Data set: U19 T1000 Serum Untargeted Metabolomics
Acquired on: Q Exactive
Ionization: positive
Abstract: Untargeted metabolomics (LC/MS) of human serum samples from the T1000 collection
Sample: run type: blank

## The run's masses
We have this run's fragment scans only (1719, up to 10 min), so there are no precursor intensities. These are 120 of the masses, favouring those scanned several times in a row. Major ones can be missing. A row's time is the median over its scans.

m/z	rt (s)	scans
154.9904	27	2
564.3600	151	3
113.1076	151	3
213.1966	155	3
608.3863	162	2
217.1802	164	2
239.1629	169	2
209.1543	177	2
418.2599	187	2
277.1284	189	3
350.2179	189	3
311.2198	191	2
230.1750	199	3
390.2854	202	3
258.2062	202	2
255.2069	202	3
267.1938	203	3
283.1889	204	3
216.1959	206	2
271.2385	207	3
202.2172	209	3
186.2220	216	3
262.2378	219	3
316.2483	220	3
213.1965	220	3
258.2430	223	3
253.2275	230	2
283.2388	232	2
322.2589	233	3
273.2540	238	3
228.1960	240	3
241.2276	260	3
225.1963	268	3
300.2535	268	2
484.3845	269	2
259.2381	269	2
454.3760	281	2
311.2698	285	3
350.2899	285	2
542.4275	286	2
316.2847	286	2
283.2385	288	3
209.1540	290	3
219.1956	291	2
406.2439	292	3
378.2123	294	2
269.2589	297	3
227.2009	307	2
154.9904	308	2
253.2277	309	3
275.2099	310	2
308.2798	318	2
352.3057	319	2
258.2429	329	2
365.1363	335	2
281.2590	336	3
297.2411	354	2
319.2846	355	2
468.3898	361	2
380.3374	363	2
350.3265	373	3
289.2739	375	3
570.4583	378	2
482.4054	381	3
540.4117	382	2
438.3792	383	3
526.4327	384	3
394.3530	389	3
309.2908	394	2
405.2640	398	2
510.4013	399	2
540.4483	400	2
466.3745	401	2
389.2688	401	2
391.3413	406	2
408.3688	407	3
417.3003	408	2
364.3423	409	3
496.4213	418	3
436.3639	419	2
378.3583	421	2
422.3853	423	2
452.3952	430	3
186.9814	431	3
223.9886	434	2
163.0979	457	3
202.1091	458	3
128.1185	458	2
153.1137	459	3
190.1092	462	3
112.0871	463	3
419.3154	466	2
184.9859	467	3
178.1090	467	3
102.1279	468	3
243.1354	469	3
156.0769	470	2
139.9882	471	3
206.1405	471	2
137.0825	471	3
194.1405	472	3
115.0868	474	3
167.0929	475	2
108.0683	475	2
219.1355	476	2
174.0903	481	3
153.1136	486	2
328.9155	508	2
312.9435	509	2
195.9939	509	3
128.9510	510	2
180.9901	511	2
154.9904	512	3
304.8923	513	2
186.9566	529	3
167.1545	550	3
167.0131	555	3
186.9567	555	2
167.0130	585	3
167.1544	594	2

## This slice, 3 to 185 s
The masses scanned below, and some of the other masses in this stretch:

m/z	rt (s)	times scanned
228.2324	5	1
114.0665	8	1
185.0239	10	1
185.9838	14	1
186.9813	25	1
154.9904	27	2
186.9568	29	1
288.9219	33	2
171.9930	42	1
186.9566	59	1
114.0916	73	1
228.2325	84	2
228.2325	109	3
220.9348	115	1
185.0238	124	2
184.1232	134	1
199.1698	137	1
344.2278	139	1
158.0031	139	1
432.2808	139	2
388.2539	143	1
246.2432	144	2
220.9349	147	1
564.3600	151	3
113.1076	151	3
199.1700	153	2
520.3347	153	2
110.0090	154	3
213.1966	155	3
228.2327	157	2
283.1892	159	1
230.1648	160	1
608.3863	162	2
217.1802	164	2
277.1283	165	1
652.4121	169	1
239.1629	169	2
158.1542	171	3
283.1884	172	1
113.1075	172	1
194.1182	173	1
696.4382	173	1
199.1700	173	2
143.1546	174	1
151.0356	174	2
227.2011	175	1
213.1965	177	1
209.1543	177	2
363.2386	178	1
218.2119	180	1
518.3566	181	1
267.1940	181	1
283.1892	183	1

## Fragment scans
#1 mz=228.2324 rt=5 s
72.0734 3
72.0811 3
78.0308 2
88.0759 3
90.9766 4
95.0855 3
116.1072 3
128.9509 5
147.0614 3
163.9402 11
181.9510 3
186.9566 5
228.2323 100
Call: Ion formula probably C14H30NO+. The call may need more than this one scan.

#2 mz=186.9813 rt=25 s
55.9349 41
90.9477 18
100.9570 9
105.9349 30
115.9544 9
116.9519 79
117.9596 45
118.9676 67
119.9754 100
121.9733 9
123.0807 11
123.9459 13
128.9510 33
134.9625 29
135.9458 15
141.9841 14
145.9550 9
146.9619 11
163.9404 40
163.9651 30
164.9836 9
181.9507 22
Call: Reads as inorganic or metal-containing ion. (p = 0.80)

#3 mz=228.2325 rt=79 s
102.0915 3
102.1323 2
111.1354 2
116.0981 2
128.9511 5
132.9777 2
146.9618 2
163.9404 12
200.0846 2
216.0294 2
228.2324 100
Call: Reads as inorganic or metal-containing ion. A better scan would help confirm this. (p = 0.78)

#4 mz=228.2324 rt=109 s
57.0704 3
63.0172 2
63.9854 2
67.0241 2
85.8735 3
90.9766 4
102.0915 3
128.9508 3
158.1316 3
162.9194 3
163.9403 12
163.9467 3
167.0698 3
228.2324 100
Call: Ion formula probably C14H30NO+. The call may need more than this one scan.

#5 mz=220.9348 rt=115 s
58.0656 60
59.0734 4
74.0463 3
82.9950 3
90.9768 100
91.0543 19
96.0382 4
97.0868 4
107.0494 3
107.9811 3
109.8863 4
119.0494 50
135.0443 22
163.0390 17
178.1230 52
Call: Unknown.

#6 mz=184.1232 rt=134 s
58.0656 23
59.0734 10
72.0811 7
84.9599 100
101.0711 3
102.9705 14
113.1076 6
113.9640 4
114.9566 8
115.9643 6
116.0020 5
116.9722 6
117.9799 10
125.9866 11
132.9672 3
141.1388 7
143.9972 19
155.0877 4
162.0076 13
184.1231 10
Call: Not annotated.

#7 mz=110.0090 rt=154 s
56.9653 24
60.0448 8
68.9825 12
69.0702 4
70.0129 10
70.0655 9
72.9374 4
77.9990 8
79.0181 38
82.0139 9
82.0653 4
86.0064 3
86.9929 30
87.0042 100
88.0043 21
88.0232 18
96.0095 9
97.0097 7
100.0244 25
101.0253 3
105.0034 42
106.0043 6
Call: Probably not a sample metabolite as such: magnesium adduct ion, MgC3H4NO2+. (p = 0.94)

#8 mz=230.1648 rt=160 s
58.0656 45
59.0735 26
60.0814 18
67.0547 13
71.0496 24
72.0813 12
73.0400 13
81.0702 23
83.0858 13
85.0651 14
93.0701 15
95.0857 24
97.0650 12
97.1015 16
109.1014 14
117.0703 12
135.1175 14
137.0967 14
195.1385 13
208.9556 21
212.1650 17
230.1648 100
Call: By mass alone: 135.1175 C10H15+, 117.0703 C9H9+, 109.1014 C8H13+, 97.1015 C7H13+, 95.0857 C7H11+, 93.0701 C7H9+, 83.0858 C6H11+, 81.0702 C6H9+, 72.0813 C4H10N+, 67.0547 C5H7+, 60.0814 C3H10N+, 58.0656 C3H8N+.

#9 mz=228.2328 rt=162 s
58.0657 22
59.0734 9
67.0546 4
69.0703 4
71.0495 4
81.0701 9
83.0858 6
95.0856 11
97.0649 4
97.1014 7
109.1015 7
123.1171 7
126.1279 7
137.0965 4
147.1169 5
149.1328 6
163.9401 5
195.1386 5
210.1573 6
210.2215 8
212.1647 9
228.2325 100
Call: Composition C14H30NO+; not identified further. (p = 0.94).
Peaks: 58.0657 = C3H8N+; 67.0546 = C5H7+; 69.0703 = C5H9+; 71.0495 = C4H7O+; 81.0701 = C6H9+; 83.0858 = C6H11+; 95.0856 = C7H11+; 97.0649 = C6H9O+; 97.1014 = C7H13+; 109.1015 = C8H13+; 123.1171 = C9H15+; 126.1279 = C8H16N+; 210.2215 = C14H28N+ loss of H2O; 228.2325 = precursor

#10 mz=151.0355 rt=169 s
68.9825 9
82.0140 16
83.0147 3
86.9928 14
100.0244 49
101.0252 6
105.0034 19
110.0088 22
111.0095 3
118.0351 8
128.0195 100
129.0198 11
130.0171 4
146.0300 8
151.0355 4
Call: Probably not a sample metabolite as such: magnesium adduct ion, MgC5H7N2O2+. (p = 0.79)

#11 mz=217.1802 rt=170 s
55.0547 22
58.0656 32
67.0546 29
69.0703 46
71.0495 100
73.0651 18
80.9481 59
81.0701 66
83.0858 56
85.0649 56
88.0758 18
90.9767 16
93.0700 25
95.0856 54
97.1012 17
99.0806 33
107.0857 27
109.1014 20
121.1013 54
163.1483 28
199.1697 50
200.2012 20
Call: Likely formula C12H24O3 ([M+H]+, ion C12H25O3+). (p = 0.94).
Peaks: 55.0547 = C4H7+; 67.0546 = C5H7+; 69.0703 = C5H9+; 71.0495 = C4H7O+; 73.0651 = C4H9O+; 81.0701 = C6H9+; 83.0858 = C6H11+; 85.0649 = C5H9O+; 93.0700 = C7H9+; 95.0856 = C7H11+; 97.1012 = C7H13+; 99.0806 = C6H11O+; 107.0857 = C8H11+; 109.1014 = C8H13+; 121.1013 = C9H13+; 163.1483 = C12H19+ loss of 3 H2O; 199.1697 = C12H23O2+ loss of H2O

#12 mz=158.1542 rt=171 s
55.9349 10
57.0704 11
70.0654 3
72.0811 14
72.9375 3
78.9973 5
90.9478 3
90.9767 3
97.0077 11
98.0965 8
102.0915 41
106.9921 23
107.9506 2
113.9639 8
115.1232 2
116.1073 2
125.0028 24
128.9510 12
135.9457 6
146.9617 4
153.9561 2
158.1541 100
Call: Composition C9H20NO+; not identified further.

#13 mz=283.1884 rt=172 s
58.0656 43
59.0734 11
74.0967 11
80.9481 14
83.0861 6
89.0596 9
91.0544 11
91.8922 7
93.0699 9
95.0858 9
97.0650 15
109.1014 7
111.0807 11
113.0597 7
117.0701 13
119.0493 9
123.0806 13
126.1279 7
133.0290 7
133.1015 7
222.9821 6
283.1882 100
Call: By mass alone: 126.1279 C8H16N+, 89.0596 C4H9O2+, 83.0861 C6H11+, 74.0967 C4H12N+, 58.0656 C3H8N+.

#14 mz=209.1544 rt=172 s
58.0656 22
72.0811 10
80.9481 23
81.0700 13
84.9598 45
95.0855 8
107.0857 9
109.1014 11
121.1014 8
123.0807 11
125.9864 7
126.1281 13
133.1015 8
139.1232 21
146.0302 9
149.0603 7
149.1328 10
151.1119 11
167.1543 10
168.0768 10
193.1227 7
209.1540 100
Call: Ion formula probably C13H21O2+.

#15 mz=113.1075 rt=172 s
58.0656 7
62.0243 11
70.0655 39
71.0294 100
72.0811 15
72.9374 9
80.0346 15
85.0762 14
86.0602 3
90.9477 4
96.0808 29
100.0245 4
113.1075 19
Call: Likely formula C6H12N2 ([M+H]+, ion C6H13N2+). Much of the strong signal is not assigned to this ion.

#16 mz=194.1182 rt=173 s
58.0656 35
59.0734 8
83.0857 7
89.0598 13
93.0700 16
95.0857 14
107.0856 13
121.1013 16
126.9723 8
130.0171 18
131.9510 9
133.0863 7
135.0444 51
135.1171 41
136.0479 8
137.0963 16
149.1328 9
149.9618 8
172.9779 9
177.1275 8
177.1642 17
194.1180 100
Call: Likely formula C11H15NO2 ([M+H]+, ion C11H16NO2+). (p = 0.82).
Peaks: 58.0656 = C3H8N+; 83.0857 = C6H11+; 93.0700 = C7H9+; 95.0857 = C7H11+ loss of C4H5NO2; 107.0856 = C8H11+ loss of C3H5NO2; 121.1013 = C9H13+ loss of C2H3NO2; 135.0444 = C8H7O2+ loss of C3H9N; 135.1171 = C10H15+ loss of CHNO2; 137.0963 = C9H13O+ loss of C2H3NO; 194.1180 = precursor

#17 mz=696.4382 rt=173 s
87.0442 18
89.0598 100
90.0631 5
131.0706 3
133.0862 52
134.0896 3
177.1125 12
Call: [M+NH4]+ of C30H62O16, probably HO-PEG15-OH, OCCOCCOCCOCCOCCOCCOCCOCCOCCOCCOCCOCCOCCOCCOCCO. (p = 0.89). Likely class: Organooxygen compounds.
Chance of each structure for C30H62O16 [M+NH4]+: HO-PEG15-OH, OCCOCCOCCOCCOCCOCCOCCOCCOCCOCCOCCOCCOCCOCCOCCO, p=89%; none of these, p=11%
Peaks: 87.0442 = C4H7O2+; 89.0598 = C4H9O2+; 133.0862 = C6H13O3+; 177.1125 = C8H17O4+

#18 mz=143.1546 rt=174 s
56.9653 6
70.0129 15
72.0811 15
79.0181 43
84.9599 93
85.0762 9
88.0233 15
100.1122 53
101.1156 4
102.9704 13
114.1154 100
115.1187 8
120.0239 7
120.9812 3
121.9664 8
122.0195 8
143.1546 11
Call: Likely formula C8H18N2 ([M+H]+, ion C8H19N2+).

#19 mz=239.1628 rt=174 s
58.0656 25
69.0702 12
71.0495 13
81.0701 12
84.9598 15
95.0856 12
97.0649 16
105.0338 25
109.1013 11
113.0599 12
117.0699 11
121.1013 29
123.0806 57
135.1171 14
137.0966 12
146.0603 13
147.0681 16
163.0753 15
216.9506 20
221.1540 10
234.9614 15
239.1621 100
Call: Elutes with scan 11, and the two masses fit one molecule, C12H24O3, as [M+H]+ there and [M+Na]+ here. The ion is then C12H24NaO3+.
Peaks: 69.0702 = C5H9+; 71.0495 = C4H7O+; 81.0701 = C6H9+; 95.0856 = C7H11+; 97.0649 = C6H9O+; 109.1013 = C8H13+; 113.0599 = C6H9O2+; 121.1013 = C9H13+; 123.0806 = C8H11O+; 135.1171 = C10H15+; 137.0966 = C9H13O+; 239.1621 = precursor

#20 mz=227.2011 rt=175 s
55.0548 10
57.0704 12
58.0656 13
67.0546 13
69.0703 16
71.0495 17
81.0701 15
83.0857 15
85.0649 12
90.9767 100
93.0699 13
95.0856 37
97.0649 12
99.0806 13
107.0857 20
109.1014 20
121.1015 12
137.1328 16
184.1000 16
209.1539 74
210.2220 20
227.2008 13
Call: Likely formula C14H26O2 ([M+H]+, ion C14H27O2+). (p = 0.95).
Peaks: 55.0548 = C4H7+; 57.0704 = C4H9+; 67.0546 = C5H7+; 69.0703 = C5H9+; 71.0495 = C4H7O+; 81.0701 = C6H9+; 83.0857 = C6H11+; 85.0649 = C5H9O+; 93.0699 = C7H9+; 95.0856 = C7H11+; 97.0649 = C6H9O+; 99.0806 = C6H11O+; 107.0857 = C8H11+; 109.1014 = C8H13+; 121.1015 = C9H13+; 137.1328 = C10H17+ loss of C4H10O2; 227.2008 = precursor

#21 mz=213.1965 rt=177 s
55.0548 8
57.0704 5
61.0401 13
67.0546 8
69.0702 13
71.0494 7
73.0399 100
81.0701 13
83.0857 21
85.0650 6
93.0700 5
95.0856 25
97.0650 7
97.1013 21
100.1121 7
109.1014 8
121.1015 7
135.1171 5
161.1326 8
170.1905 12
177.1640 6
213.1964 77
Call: Likely formula C12H24N2O ([M+H]+, ion C12H25N2O+). (p = 0.77).
Chance of each structure for C12H24N2O [M+H]+: C=CCCCCCCCCCNC(N)=O (in silico), p=20%; none of these, p=80%
Peaks: 55.0548 = C4H7+; 57.0704 = C4H9+; 67.0546 = C5H7+; 69.0702 = C5H9+; 71.0494 = C4H7O+; 73.0399 = C2H5N2O+; 81.0701 = C6H9+; 83.0857 = C6H11+; 85.0650 = C5H9O+; 93.0700 = C7H9+; 95.0856 = C7H11+; 97.0650 = C6H9O+; 97.1013 = C7H13+; 100.1121 = C6H14N+; 109.1014 = C8H13+; 121.1015 = C9H13+; 135.1171 = C10H15+; 170.1905 = C11H24N+ loss of HNCO; 213.1964 = precursor

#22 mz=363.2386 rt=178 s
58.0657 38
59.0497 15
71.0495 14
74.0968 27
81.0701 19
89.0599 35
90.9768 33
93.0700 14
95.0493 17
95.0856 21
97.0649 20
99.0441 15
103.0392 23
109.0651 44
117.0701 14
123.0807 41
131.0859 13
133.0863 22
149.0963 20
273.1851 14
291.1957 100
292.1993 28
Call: By mass alone: 149.0963 C10H13O+, 133.0863 C6H13O3+, 131.0859 C10H11+, 123.0807 C8H11O+, 117.0701 C9H9+, 109.0651 C7H9O+, 103.0392 C4H7O3+, 97.0649 C6H9O+, 95.0856 C7H11+, 95.0493 C6H7O+, 93.0700 C7H9+, 89.0599 C4H9O2+, 81.0701 C6H9+, 74.0968 C4H12N+, 71.0495 C4H7O+, 59.0497 C3H7O+, 58.0657 C3H8N+.

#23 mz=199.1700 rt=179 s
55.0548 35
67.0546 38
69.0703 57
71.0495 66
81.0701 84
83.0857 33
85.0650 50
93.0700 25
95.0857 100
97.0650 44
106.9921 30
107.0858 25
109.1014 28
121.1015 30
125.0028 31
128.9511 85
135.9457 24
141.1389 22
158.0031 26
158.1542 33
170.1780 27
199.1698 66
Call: Likely formula C12H22O2 ([M+H]+, ion C12H23O2+). (p = 0.74).
Peaks: 55.0548 = C4H7+; 67.0546 = C5H7+; 69.0703 = C5H9+; 71.0495 = C4H7O+; 81.0701 = C6H9+; 83.0857 = C6H11+; 85.0650 = C5H9O+; 93.0700 = C7H9+; 95.0857 = C7H11+; 97.0650 = C6H9O+; 107.0858 = C8H11+; 109.1014 = C8H13+ loss of C4H10O2; 121.1015 = C9H13+; 199.1698 = precursor

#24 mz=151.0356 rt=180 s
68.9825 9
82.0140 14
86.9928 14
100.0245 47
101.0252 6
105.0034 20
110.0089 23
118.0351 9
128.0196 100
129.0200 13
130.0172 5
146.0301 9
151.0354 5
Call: Probably not a sample metabolite as such: magnesium adduct ion, MgC5H7N2O2+. (p = 0.79)

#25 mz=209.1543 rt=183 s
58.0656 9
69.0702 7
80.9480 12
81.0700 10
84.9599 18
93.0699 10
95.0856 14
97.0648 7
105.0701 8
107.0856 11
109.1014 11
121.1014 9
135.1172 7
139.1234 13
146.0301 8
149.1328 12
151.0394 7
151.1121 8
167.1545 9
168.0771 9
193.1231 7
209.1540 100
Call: Composition C13H21O2+; not identified further. (p = 0.97).
Chance of each structure for C13H20O2 [M+H]+: CC(=O)C=CC12OC1(C)CCCC2(C)C, p=24%; CC1CC=C2C(C)(C)CC(=O)CC2(C)O1, p=3%; none of these, p=73%
Peaks: 69.0702 = C5H9+; 81.0700 = C6H9+; 93.0699 = C7H9+; 95.0856 = C7H11+; 97.0648 = C6H9O+; 105.0701 = C8H9+; 107.0856 = C8H11+; 109.1014 = C8H13+; 121.1014 = C9H13+ loss of C4H8O2; 135.1172 = C10H15+ loss of C3H6O2; 149.1328 = C11H17+ loss of C2H4O2; 151.1121 = C10H15O+ loss of C3H6O; 193.1231 = C12H17O2+ loss of CH4; 209.1540 = precursor

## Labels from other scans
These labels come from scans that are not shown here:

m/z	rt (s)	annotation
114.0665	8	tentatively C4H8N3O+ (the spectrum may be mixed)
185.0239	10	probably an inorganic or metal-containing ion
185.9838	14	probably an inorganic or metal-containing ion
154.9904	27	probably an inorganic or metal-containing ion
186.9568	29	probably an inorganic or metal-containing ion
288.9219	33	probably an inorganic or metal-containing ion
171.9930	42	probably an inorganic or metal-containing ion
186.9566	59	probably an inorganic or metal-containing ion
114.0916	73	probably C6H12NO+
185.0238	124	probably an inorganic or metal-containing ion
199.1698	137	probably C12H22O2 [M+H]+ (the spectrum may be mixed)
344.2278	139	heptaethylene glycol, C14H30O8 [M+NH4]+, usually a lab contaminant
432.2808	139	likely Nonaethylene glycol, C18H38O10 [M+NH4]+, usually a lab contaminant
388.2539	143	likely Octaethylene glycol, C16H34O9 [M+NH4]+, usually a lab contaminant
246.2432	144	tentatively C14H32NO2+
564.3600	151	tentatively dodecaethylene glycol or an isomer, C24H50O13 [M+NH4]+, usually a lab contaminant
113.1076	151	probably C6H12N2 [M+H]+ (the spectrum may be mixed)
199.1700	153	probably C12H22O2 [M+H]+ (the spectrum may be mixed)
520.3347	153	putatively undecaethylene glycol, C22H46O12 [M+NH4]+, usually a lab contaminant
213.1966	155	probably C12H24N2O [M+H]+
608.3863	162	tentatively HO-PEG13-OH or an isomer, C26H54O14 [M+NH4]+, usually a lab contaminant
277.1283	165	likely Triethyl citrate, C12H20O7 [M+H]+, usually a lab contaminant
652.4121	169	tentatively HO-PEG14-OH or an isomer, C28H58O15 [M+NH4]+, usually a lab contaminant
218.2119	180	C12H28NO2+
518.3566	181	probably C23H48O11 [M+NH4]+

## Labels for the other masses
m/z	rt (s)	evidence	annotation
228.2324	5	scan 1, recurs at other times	tentatively C14H30NO+ (perhaps background, or a peak's tail)
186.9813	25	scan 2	probably an inorganic or metal-containing ion
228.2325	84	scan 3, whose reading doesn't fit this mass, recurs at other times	unknown (perhaps background, or a peak's tail)
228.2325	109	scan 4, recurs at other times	tentatively C14H30NO+ (perhaps background, or a peak's tail)
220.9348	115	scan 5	unknown
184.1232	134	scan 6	unknown
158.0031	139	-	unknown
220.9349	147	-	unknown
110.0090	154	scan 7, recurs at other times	probably a magnesium adduct ion (perhaps background, or a peak's tail)
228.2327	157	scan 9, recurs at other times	C14H30NO+ (perhaps background, or a peak's tail)
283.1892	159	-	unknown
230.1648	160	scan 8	unknown
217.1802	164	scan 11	probably C12H24O3 [M+H]+
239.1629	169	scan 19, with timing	probably [M+Na]+ of the molecule that gives 217.1802 (C12H24O3)
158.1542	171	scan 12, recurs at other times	probably C9H20NO+ (perhaps background, or a peak's tail)
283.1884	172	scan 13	unknown
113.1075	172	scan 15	probably C6H12N2 [M+H]+ (the spectrum may be mixed)
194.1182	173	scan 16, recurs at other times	probably C11H15NO2 [M+H]+ (perhaps background, or a peak's tail)
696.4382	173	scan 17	likely HO-PEG15-OH, C30H62O16 [M+NH4]+, usually a lab contaminant
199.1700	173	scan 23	probably C12H22O2 [M+H]+
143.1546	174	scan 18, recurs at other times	probably C8H18N2 [M+H]+ (perhaps background, or a peak's tail)
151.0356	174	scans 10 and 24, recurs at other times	probably a magnesium adduct ion (perhaps background, or a peak's tail)
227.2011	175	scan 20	probably C14H26O2 [M+H]+
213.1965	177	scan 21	probably C12H24N2O [M+H]+
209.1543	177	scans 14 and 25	tentatively C13H21O2+
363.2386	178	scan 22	unknown
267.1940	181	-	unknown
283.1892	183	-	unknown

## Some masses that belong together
- At 164 s, 2 masses probably come from one molecule, C12H24O3: 217.1802 [M+H]+ and 239.1629 [M+Na]+.